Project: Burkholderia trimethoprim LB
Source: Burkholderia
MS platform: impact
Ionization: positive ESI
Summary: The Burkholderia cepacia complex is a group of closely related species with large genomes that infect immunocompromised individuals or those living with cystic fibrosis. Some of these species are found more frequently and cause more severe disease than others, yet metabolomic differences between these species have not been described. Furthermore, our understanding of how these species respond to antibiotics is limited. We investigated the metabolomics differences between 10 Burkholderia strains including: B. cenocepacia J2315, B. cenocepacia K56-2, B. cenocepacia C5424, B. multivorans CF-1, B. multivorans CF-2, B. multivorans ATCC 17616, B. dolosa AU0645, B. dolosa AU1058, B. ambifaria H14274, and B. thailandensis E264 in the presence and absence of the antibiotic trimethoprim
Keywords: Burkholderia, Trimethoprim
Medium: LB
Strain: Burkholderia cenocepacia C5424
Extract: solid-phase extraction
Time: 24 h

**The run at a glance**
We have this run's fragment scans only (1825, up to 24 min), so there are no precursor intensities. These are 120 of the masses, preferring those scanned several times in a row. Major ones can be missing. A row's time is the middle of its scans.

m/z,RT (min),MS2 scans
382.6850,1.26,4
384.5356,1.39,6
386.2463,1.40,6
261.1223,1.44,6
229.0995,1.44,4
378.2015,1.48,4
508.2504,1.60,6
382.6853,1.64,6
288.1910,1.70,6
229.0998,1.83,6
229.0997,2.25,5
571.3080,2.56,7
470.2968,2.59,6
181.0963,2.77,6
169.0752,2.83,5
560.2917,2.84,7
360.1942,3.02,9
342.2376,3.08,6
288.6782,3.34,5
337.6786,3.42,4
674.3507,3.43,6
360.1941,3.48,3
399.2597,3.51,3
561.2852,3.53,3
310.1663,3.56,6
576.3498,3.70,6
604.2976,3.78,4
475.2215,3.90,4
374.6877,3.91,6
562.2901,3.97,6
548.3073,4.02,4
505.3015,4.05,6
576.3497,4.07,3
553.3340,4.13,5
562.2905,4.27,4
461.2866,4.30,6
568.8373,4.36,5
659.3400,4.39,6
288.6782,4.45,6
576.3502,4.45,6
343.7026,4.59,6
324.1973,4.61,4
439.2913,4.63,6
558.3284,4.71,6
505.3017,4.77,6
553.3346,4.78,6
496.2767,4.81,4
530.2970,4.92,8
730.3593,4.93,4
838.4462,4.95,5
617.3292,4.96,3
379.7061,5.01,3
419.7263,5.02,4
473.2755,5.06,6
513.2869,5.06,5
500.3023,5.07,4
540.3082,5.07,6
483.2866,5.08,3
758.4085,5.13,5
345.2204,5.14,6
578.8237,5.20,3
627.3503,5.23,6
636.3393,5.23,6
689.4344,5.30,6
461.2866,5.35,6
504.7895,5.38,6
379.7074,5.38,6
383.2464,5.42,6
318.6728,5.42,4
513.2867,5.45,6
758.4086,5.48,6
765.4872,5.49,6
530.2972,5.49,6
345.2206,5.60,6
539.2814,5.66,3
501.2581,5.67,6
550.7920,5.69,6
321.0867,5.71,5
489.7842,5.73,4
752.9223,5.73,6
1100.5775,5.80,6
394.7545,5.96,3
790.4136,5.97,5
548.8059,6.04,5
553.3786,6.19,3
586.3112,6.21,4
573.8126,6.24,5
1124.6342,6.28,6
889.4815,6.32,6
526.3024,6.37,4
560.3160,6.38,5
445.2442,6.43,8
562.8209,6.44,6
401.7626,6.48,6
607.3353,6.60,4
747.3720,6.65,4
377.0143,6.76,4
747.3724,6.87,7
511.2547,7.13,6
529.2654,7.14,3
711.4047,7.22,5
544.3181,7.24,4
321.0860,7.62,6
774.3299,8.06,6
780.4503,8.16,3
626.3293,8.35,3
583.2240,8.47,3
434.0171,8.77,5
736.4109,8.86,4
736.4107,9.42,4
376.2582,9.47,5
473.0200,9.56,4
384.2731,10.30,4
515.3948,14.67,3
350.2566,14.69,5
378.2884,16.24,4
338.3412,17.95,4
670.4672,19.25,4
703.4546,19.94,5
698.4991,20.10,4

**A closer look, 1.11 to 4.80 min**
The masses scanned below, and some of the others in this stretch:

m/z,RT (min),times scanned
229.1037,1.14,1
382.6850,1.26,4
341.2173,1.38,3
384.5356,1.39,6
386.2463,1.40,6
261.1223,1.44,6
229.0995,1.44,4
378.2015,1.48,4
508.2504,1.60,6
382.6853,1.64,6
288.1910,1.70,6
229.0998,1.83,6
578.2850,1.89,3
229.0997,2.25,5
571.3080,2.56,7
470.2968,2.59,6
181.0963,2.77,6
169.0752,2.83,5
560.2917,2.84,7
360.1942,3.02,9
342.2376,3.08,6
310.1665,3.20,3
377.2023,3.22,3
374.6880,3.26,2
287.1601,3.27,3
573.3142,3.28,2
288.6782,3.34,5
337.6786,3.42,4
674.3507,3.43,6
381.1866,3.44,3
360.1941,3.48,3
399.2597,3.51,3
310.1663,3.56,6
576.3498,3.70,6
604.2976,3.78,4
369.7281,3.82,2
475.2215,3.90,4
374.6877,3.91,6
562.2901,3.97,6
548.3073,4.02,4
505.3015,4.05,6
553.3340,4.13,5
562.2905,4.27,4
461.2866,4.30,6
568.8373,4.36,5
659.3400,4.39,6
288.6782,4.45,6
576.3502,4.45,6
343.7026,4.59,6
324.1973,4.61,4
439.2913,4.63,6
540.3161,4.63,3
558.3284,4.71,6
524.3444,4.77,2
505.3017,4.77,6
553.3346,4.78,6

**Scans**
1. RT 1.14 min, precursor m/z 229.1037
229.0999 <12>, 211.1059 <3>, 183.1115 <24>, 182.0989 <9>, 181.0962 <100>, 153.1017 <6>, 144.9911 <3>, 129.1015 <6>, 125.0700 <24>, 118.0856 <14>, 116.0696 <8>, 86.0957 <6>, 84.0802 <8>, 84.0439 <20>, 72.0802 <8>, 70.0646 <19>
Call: By mass alone: 153.1017 C8H13N2O+, 118.0856 C5H12NO2+, 86.0957 C5H12N+, 84.0802 C5H10N+, 84.0439 C4H6NO+, 72.0802 C4H10N+, 70.0646 C4H8N+. Commonly read as 84.0439 (glutamate or glutamine fragment), 70.0646 (proline immonium), though other structures fit.

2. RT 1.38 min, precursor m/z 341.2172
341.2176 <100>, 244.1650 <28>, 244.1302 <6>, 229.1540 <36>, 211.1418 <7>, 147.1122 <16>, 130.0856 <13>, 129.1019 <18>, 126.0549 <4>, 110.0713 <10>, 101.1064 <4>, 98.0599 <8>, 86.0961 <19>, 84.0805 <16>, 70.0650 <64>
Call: [M+H]+ of C16H28N4O4. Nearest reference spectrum prolylprolyllysine, NCCCCC(NC(=O)C1CCCN1C(=O)C1CCCN1)C(=O)O; the fit is partial, so an isomer is as likely.
Assigned peaks: 70.0650 C4H8N+; 84.0805 C5H10N+; 98.0599 C5H8NO+; 101.1064 C5H13N2+; 110.0713 C5H8N3+; 126.0549 C6H8NO2+; 129.1019 C6H13N2O+; 130.0856 C6H12NO2+; 147.1122 C6H15N2O2+; 341.2176 C16H29N4O4+ precursor

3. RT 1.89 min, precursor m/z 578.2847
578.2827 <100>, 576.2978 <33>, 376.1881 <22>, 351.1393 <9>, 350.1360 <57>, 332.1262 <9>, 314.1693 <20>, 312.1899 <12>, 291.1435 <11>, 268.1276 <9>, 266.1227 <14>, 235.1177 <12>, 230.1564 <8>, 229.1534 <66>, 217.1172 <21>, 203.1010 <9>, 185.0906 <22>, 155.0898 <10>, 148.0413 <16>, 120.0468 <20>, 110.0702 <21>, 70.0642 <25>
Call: Ion C24H44N5O9S+, likely [M+H]+ of C24H43N5O9S; structure open.
Assigned peaks: 70.0642 C4H8N+; 110.0702 C5H8N3+; 120.0468 C4H10NOS+; 148.0413 C5H10NO2S+; 185.0906 C8H13N2O3+; 203.1010 C8H15N2O4+; 217.1172 C9H17N2O4+; 235.1177 C11H15N4O2+; 268.1276 C12H18N3O4+; 312.1899 C15H26N3O4+; 314.1693 C14H24N3O5+; 350.1360 C13H24N3O6S+; 578.2827 C24H44N5O9S+ precursor

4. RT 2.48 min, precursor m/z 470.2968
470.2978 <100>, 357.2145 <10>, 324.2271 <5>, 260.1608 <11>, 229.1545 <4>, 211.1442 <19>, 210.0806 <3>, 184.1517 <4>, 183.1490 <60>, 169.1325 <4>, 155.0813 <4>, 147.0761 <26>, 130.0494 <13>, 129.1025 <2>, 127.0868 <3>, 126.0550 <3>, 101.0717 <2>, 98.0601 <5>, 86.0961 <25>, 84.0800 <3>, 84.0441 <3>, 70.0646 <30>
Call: By mass alone: 130.0494 C5H8NO3+, 98.0601 C5H8NO+, 86.0961 C5H12N+, 70.0646 C4H8N+. Commonly read as 86.0961 (leucine or isoleucine immonium), 70.0646 (proline immonium), though other structures fit.

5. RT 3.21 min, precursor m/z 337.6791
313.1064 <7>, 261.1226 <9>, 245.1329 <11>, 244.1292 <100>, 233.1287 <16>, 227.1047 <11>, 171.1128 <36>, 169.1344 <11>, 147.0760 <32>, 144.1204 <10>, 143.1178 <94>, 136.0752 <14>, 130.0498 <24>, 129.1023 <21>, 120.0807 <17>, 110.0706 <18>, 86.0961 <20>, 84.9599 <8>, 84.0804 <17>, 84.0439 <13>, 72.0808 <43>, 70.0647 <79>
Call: By mass alone: 136.0752 C8H10NO+, 129.1023 C6H13N2O+, 120.0807 C8H10N+, 86.0961 C5H12N+, 84.0804 C5H10N+, 84.0439 C4H6NO+, 72.0808 C4H10N+, 70.0647 C4H8N+. Commonly read as 120.0807 (phenylalanine immonium), 86.0961 (leucine or isoleucine immonium), 84.0804 (lysine or pipecolate immonium), though other structures fit.

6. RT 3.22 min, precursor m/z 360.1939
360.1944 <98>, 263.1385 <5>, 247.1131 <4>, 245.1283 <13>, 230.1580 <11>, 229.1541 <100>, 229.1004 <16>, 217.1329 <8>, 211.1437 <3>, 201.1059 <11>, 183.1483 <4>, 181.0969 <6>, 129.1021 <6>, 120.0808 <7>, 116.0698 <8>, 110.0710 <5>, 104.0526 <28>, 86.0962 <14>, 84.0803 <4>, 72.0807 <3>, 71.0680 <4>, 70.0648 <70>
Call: Ion C16H30N3O4S+, likely [M+H]+ of C16H29N3O4S; structure open.
Assigned peaks: 70.0648 C4H8N+; 84.0803 C5H10N+; 86.0962 C5H12N+; 104.0526 C4H10NS+; 110.0710 C5H8N3+; 116.0698 C5H10NO2+; 120.0808 C8H10N+; 129.1021 C6H13N2O+; 181.0969 C9H13N2O2+; 217.1329 C13H17N2O+; 229.1004 C10H17N2O2S+; 247.1131 C15H19OS+; 360.1944 C16H30N3O4S+ precursor
Structure candidates for C16H29N3O4S [M+H]+, most likely first: Met-Pro-Ile, CCC(C)C(NC(=O)C1CCCN1C(=O)C(N)CCSC)C(=O)O 0.19; Met-Pro-Leu, CSCCC(N)C(=O)N1CCCC1C(=O)NC(CC(C)C)C(=O)O 0.08; Met-Ile-Pro, CCC(C)C(NC(=O)C(N)CCSC)C(=O)N1CCCC1C(=O)O 0.07; Met-Leu-Pro, CSCCC(N)C(=O)NC(CC(C)C)C(=O)N1CCCC1C(=O)O 0.03; other 0.63

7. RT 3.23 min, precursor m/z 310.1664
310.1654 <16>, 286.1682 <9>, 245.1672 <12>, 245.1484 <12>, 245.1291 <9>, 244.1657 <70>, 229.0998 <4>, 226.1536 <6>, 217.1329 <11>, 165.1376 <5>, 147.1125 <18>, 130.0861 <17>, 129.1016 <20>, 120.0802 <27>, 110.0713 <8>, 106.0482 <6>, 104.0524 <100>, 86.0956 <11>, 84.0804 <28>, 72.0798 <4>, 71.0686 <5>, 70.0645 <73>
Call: The ion is C16H24NO5+. May be an in-source fragment.

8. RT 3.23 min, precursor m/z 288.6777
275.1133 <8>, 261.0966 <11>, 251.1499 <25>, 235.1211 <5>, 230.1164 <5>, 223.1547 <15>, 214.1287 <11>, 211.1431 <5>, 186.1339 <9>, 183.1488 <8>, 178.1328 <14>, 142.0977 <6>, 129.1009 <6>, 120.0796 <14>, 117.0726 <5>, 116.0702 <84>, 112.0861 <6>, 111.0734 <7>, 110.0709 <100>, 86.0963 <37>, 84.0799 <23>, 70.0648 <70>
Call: By mass alone: 86.0963 C5H12N+, 84.0799 C5H10N+, 70.0648 C4H8N+. Commonly read as 86.0963 (leucine or isoleucine immonium), 84.0799 (lysine or pipecolate immonium), 70.0648 (proline immonium), though other structures fit.

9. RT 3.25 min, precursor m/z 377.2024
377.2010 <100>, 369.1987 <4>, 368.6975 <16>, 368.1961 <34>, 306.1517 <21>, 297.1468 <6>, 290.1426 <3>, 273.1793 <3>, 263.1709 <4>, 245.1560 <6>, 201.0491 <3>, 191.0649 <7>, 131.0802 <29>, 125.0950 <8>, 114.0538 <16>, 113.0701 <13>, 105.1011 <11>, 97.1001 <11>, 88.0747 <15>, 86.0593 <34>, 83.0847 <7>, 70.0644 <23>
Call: By mass alone: 114.0538 C5H8NO2+, 113.0701 C5H9N2O+, 105.1011 C4H13N2O+, 97.1001 C7H13+, 88.0747 C4H10NO+, 86.0593 C4H8NO+, 83.0847 C6H11+, 70.0644 C4H8N+. Commonly read as 70.0644 (proline immonium), though other structures fit.

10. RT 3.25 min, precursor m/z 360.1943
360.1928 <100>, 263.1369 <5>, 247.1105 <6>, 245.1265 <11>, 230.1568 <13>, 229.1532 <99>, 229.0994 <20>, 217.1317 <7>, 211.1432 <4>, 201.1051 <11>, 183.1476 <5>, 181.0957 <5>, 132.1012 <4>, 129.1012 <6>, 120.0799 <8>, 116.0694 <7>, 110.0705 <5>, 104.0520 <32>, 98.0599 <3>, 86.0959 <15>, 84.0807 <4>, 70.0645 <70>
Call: Ion C16H30N3O4S+, likely [M+H]+ of C16H29N3O4S; structure open.
Assigned peaks: 70.0645 C4H8N+; 84.0807 C5H10N+; 86.0959 C5H12N+; 104.0520 C4H10NS+; 110.0705 C5H8N3+; 116.0694 C5H10NO2+; 120.0799 C8H10N+; 129.1012 C6H13N2O+; 132.1012 C6H14NO2+; 181.0957 C9H13N2O2+; 201.1051 C9H17N2OS+; 217.1317 C13H17N2O+; 229.0994 C10H17N2O2S+; 245.1265 C14H17N2O2+; 247.1105 C10H19N2O3S+; 263.1369 C14H19N2O3+; 360.1928 C16H30N3O4S+ precursor
Structure candidates for C16H29N3O4S [M+H]+, most likely first: Met-Pro-Leu, CSCCC(N)C(=O)N1CCCC1C(=O)NC(CC(C)C)C(=O)O 0.20; Met-Pro-Ile, CCC(C)C(NC(=O)C1CCCN1C(=O)C(N)CCSC)C(=O)O 0.17; other 0.63

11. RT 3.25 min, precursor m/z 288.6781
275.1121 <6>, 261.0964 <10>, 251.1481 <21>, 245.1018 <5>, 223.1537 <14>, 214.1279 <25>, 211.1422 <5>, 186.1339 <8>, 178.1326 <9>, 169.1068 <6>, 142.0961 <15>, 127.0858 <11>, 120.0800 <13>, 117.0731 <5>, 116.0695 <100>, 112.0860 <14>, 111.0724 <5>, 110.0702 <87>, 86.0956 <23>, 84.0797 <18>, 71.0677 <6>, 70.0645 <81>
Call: By mass alone: 86.0956 C5H12N+, 84.0797 C5H10N+, 70.0645 C4H8N+. Commonly read as 86.0956 (leucine or isoleucine immonium), 84.0797 (lysine or pipecolate immonium), 70.0645 (proline immonium), though other structures fit.

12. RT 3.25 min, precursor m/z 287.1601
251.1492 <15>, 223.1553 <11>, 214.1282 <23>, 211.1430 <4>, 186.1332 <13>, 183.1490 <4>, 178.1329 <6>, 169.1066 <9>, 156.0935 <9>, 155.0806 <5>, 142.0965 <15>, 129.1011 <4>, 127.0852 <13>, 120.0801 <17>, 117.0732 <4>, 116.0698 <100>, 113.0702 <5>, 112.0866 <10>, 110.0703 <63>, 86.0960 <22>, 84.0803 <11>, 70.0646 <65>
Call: Ion C13H23N2O5+, likely [M+H]+ of C13H22N2O5; structure open.
Assigned peaks: 70.0646 C4H8N+; 84.0803 C5H10N+; 86.0960 C5H12N+; 113.0702 C5H9N2O+; 116.0698 C5H10NO2+; 120.0801 C8H10N+; 127.0852 C6H11N2O+; 129.1011 C6H13N2O+; 155.0806 C7H11N2O2+; 211.1430 C11H19N2O2+ (loss of C2H4O3)

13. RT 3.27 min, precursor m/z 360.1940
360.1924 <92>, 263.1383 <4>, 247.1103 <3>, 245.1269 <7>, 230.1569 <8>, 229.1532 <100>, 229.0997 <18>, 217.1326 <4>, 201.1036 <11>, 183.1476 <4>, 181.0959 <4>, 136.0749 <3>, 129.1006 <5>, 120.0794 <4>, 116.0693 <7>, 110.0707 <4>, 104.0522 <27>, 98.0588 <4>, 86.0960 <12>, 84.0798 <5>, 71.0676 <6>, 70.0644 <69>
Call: Ion C16H30N3O4S+, likely [M+H]+ of C16H29N3O4S; structure open.
Assigned peaks: 70.0644 C4H8N+; 84.0798 C5H10N+; 86.0960 C5H12N+; 104.0522 C4H10NS+; 110.0707 C5H8N3+; 116.0693 C5H10NO2+; 120.0794 C8H10N+; 129.1006 C6H13N2O+; 181.0959 C9H13N2O2+; 201.1036 C9H17N2OS+; 217.1326 C13H17N2O+; 229.0997 C10H17N2O2S+; 245.1269 C14H17N2O2+; 360.1924 C16H30N3O4S+ precursor
Structure candidates for C16H29N3O4S [M+H]+, most likely first: Met-Pro-Leu, CSCCC(N)C(=O)N1CCCC1C(=O)NC(CC(C)C)C(=O)O 0.20; Met-Pro-Ile, CCC(C)C(NC(=O)C1CCCN1C(=O)C(N)CCSC)C(=O)O 0.17; other 0.63

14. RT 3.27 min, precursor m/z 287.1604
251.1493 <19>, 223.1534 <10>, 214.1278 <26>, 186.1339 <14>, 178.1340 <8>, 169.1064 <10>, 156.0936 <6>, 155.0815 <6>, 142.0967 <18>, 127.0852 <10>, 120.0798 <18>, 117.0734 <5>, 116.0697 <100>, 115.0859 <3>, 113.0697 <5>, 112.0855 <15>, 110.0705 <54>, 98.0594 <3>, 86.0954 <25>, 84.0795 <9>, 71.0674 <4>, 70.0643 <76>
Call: Ion C13H23N2O5+, likely [M+H]+ of C13H22N2O5; structure open.
Assigned peaks: 70.0643 C4H8N+; 84.0795 C5H10N+; 86.0954 C5H12N+; 113.0697 C5H9N2O+; 116.0697 C5H10NO2+; 120.0798 C8H10N+; 127.0852 C6H11N2O+

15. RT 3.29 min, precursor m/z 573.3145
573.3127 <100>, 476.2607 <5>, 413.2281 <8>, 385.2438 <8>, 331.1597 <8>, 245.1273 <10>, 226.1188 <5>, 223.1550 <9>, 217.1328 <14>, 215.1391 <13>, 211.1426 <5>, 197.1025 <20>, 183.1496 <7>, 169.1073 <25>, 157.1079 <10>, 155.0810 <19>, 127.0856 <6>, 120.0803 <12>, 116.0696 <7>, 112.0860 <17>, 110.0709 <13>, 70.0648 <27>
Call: Appears at about the same time as scan 12, and the two masses fit one molecule, C13H22N2O5, as [M+H]+ there and [2M+H]+ here. Without that clue: [M+H]+ of C27H40N8O6; a weak lead is NC(N)=NCCCC(N)C(=O)NCC(=O)N1CCCC1C(=O)NC(Cc1ccccc1)C(=O)N1CCCC1C(=O)O or something close to it. Class: Polypeptides.
Assigned peaks: 70.0648 C4H8N+; 110.0709 C5H8N3+; 112.0860 C5H10N3+; 116.0696 C5H10NO2+; 120.0803 C8H10N+; 127.0856 C6H11N2O+; 155.0810 C7H11N2O2+; 157.1079 C6H13N4O+; 169.1073 C7H13N4O+; 197.1025 C8H13N4O2+; 211.1426 C11H19N2O2+; 215.1391 C13H17N3+•; 217.1328 C13H17N2O+; 245.1273 C14H17N2O2+; 573.3127 C27H41N8O6+ precursor

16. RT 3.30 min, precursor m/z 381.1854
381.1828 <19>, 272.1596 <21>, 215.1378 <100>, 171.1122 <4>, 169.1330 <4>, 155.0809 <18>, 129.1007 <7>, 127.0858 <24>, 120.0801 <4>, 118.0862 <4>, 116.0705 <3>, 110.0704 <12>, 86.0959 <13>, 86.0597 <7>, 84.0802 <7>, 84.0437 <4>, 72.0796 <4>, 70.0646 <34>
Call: Tentative composition C15H29N2O9+. The call may need more than this one scan.
Assigned peaks: 70.0646 C4H8N+; 72.0796 C4H10N+; 84.0437 C4H6NO+; 84.0802 C5H10N+; 86.0597 C4H8NO+; 86.0959 C5H12N+; 127.0858 C6H11N2O+; 129.1007 C6H13N2O+; 155.0809 C7H11N2O2+; 215.1378 C10H19N2O3+; 381.1828 C15H29N2O9+ precursor

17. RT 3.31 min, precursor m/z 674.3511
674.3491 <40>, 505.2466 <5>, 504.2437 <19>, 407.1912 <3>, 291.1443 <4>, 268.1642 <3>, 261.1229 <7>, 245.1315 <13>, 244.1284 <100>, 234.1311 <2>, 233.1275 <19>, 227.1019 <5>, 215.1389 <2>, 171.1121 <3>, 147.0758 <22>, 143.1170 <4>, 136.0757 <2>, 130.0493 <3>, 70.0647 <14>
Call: [M+H]+ of C32H47N7O9; a weak lead is CC(N)C(=O)NC(C(=O)N1CCCC1C(=O)NC(Cc1ccc(O)cc1)C(=O)N1CCCC1C(=O)NC(CCC(N)=O)C(=O)O)C(C)C or something close to it.
Assigned peaks: 70.0647 C4H8N+; 147.0758 C5H11N2O3+; 233.1275 C13H17N2O2+; 261.1229 C14H17N2O3+; 674.3491 C32H48N7O9+ precursor

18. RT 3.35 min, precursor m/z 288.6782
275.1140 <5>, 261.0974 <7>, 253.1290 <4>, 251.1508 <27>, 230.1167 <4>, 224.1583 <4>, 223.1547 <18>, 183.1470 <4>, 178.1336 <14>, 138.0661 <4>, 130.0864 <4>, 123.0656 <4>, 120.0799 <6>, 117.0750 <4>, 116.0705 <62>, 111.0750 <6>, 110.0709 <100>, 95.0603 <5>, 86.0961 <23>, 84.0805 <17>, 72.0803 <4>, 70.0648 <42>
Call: By mass alone: 86.0961 C5H12N+, 84.0805 C5H10N+, 70.0648 C4H8N+. Commonly read as 86.0961 (leucine or isoleucine immonium), 84.0805 (lysine or pipecolate immonium), 70.0648 (proline immonium), though other structures fit.

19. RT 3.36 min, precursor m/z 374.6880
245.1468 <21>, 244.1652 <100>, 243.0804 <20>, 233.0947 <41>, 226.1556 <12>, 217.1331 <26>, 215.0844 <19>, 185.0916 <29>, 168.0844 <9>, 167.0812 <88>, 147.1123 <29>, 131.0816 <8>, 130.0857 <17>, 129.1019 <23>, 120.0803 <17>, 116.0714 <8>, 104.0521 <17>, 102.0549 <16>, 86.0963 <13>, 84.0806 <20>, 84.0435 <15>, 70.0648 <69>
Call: By mass alone: 129.1019 C6H13N2O+, 120.0803 C8H10N+, 102.0549 C4H8NO2+, 86.0963 C5H12N+, 84.0806 C5H10N+, 84.0435 C4H6NO+, 70.0648 C4H8N+. Commonly read as 120.0803 (phenylalanine immonium), 84.0806 (lysine or pipecolate immonium), 70.0648 (proline immonium), though other structures fit.

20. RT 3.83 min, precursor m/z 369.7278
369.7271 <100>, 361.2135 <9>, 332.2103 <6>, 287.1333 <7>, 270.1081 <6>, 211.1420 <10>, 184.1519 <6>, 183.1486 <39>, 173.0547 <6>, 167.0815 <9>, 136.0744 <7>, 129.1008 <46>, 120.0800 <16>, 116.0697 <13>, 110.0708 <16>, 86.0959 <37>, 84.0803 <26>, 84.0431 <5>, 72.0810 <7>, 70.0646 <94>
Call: By mass alone: 120.0800 C8H10N+, 116.0697 C5H10NO2+, 86.0959 C5H12N+, 84.0803 C5H10N+, 72.0810 C4H10N+, 70.0646 C4H8N+. Commonly read as 120.0800 (phenylalanine immonium), 86.0959 (leucine or isoleucine immonium), 84.0803 (lysine or pipecolate immonium), though other structures fit.

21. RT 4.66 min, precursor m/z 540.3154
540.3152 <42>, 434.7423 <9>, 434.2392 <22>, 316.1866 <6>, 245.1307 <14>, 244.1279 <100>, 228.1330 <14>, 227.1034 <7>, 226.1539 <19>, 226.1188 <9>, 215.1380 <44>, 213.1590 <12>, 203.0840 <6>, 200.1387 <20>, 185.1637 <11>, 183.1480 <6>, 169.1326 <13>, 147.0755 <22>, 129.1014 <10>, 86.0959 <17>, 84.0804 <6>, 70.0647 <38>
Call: The ion is C29H42N5O5+. This ion alone may not settle the call.
Assigned peaks: 70.0647 C4H8N+; 84.0804 C5H10N+; 86.0959 C5H12N+; 129.1014 C6H13N2O+; 147.0755 C5H11N2O3+; 169.1326 C9H17N2O+; 185.1637 C10H21N2O+; 200.1387 C9H18N3O2+; 203.0840 C16H11+; 213.1590 C11H21N2O2+; 215.1380 C10H19N2O3+; 226.1539 C11H20N3O2+; 228.1330 C10H18N3O3+; 244.1279 C10H18N3O4+; 540.3152 C29H42N5O5+ precursor

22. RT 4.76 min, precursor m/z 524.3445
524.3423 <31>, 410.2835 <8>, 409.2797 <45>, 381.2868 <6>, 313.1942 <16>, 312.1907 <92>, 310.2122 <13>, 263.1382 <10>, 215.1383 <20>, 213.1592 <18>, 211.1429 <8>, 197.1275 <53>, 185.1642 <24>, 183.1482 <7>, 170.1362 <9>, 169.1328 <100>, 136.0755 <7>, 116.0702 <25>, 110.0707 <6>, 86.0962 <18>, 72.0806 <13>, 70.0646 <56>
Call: Ion C26H46N5O6+, likely [M+H]+ of C26H45N5O6; structure open.
Assigned peaks: 70.0646 C4H8N+; 72.0806 C4H10N+; 86.0962 C5H12N+; 110.0707 C5H8N3+; 116.0702 C5H10NO2+; 136.0755 C8H10NO+; 169.1328 C9H17N2O+; 185.1642 C10H21N2O+; 197.1275 C10H17N2O2+; 211.1429 C11H19N2O2+; 213.1592 C11H21N2O2+; 215.1383 C10H19N2O3+; 263.1382 C14H19N2O3+; 381.2868 C25H37N2O+; 409.2797 C21H37N4O4+; 524.3423 C26H46N5O6+ precursor
Structure candidates for C26H45N5O6 [M+H]+, most likely first: CC(C)CC(NC(=O)C(N)C(C)C)C(=O)N1CCCC1C(=O)NC(C(=O)N1CCCC1C(=O)O)C(C)C 0.45; CCC(C)C(NC(=O)C(N)C(C)C)C(=O)N1CCCC1C(=O)NC(C(=O)N1CCCC1C(=O)O)C(C)C (in silico) 0.05; other 0.50

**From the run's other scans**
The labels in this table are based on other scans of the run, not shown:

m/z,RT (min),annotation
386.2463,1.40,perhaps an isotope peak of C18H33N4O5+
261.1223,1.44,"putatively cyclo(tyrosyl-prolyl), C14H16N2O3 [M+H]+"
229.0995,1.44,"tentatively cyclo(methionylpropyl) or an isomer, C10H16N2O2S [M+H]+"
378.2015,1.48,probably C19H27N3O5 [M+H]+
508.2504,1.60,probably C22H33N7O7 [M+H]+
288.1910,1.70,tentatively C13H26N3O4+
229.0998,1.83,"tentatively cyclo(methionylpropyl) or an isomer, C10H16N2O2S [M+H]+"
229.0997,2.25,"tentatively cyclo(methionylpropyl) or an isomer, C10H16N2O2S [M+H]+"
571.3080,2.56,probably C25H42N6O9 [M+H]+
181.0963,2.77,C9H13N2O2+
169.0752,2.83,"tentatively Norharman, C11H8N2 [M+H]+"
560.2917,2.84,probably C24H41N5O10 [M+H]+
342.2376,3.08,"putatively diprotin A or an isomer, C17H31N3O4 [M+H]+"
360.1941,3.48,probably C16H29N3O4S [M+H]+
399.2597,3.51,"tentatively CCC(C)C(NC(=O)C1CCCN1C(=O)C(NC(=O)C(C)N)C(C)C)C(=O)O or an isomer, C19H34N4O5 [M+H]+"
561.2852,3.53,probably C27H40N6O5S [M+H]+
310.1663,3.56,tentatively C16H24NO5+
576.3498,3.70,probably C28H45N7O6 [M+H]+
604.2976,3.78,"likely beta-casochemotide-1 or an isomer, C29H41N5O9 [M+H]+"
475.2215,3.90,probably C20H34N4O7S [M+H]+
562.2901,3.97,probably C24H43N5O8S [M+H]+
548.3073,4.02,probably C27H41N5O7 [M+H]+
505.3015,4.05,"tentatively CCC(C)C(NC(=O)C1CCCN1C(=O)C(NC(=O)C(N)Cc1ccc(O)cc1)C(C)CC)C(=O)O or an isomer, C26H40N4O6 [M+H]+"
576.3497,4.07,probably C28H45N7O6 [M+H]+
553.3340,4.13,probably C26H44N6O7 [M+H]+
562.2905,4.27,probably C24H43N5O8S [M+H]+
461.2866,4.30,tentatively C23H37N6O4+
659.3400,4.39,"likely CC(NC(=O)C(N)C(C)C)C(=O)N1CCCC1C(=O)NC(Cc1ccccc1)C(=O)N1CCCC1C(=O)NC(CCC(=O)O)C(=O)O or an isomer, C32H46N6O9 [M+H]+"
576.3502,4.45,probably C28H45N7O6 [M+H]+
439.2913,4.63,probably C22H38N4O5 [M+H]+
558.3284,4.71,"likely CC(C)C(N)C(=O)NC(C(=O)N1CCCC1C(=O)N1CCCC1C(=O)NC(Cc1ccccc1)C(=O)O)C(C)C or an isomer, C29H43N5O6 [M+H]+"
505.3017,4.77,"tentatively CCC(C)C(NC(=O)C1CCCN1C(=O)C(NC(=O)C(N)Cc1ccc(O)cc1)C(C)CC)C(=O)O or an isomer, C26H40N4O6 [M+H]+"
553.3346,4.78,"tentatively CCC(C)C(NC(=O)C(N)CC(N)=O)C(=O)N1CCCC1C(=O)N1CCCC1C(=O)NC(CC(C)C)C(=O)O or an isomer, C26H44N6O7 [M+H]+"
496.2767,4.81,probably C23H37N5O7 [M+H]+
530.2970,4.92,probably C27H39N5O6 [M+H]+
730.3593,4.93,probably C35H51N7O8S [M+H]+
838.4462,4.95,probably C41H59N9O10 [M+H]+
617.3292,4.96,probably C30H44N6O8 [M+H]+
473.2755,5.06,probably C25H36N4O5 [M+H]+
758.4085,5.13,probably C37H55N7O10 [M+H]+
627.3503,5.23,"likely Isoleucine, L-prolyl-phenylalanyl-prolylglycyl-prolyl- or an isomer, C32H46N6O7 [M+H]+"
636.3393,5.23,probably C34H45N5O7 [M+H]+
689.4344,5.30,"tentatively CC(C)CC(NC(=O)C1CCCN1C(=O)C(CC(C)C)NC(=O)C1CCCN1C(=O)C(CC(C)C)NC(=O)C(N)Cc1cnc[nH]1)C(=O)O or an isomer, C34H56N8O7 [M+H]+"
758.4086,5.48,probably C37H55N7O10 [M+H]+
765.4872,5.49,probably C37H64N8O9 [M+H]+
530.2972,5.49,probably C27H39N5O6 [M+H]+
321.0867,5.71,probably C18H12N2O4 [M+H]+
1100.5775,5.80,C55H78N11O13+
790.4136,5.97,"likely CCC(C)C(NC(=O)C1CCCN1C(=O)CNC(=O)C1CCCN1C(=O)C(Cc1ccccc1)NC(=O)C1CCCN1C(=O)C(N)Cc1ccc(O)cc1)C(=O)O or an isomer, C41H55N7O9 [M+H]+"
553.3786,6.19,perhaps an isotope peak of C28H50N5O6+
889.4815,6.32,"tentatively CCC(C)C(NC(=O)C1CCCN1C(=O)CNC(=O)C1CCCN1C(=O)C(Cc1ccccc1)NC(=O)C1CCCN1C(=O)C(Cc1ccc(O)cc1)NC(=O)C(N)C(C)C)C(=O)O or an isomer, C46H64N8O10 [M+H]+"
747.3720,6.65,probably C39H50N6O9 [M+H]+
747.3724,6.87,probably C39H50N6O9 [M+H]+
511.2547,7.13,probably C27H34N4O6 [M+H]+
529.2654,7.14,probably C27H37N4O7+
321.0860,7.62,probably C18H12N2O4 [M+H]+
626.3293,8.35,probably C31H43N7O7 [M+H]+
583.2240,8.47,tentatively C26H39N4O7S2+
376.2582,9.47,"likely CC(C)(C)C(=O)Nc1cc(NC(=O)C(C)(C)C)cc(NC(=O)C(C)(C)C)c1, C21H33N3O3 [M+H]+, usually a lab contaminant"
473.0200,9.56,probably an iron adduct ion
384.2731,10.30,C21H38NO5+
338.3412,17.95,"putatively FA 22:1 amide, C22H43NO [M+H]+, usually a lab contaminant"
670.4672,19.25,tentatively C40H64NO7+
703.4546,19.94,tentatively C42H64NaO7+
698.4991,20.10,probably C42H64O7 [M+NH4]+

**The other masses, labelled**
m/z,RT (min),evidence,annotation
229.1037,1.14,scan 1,no label
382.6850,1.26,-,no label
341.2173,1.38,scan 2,"tentatively prolylprolyllysine or an isomer, C16H28N4O4 [M+H]+"
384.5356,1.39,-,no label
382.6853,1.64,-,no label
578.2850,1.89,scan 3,probably C24H43N5O9S [M+H]+
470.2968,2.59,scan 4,no label
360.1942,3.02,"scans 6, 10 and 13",probably C16H29N3O4S [M+H]+
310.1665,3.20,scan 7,probably C16H24NO5+
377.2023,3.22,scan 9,no label
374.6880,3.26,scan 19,no label
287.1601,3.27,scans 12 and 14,probably C13H22N2O5 [M+H]+
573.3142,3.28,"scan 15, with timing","tentatively NC(N)=NCCCC(N)C(=O)NCC(=O)N1CCCC1C(=O)NC(Cc1ccccc1)C(=O)N1CCCC1C(=O)O or an isomer, C27H40N8O6 [M+H]+, though it may just be [2M+H]+ of the molecule that gives 287.1601 (C13H22N2O5)"
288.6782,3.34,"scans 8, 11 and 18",no label
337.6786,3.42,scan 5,no label
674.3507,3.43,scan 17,"tentatively CC(N)C(=O)NC(C(=O)N1CCCC1C(=O)NC(Cc1ccc(O)cc1)C(=O)N1CCCC1C(=O)NC(CCC(N)=O)C(=O)O)C(C)C or an isomer, C32H47N7O9 [M+H]+"
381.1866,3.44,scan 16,tentatively C15H29N2O9+
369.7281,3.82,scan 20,no label
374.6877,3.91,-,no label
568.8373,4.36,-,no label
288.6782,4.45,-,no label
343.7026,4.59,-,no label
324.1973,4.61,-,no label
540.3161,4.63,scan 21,probably C29H42N5O5+
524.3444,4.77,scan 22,probably C26H45N5O6 [M+H]+
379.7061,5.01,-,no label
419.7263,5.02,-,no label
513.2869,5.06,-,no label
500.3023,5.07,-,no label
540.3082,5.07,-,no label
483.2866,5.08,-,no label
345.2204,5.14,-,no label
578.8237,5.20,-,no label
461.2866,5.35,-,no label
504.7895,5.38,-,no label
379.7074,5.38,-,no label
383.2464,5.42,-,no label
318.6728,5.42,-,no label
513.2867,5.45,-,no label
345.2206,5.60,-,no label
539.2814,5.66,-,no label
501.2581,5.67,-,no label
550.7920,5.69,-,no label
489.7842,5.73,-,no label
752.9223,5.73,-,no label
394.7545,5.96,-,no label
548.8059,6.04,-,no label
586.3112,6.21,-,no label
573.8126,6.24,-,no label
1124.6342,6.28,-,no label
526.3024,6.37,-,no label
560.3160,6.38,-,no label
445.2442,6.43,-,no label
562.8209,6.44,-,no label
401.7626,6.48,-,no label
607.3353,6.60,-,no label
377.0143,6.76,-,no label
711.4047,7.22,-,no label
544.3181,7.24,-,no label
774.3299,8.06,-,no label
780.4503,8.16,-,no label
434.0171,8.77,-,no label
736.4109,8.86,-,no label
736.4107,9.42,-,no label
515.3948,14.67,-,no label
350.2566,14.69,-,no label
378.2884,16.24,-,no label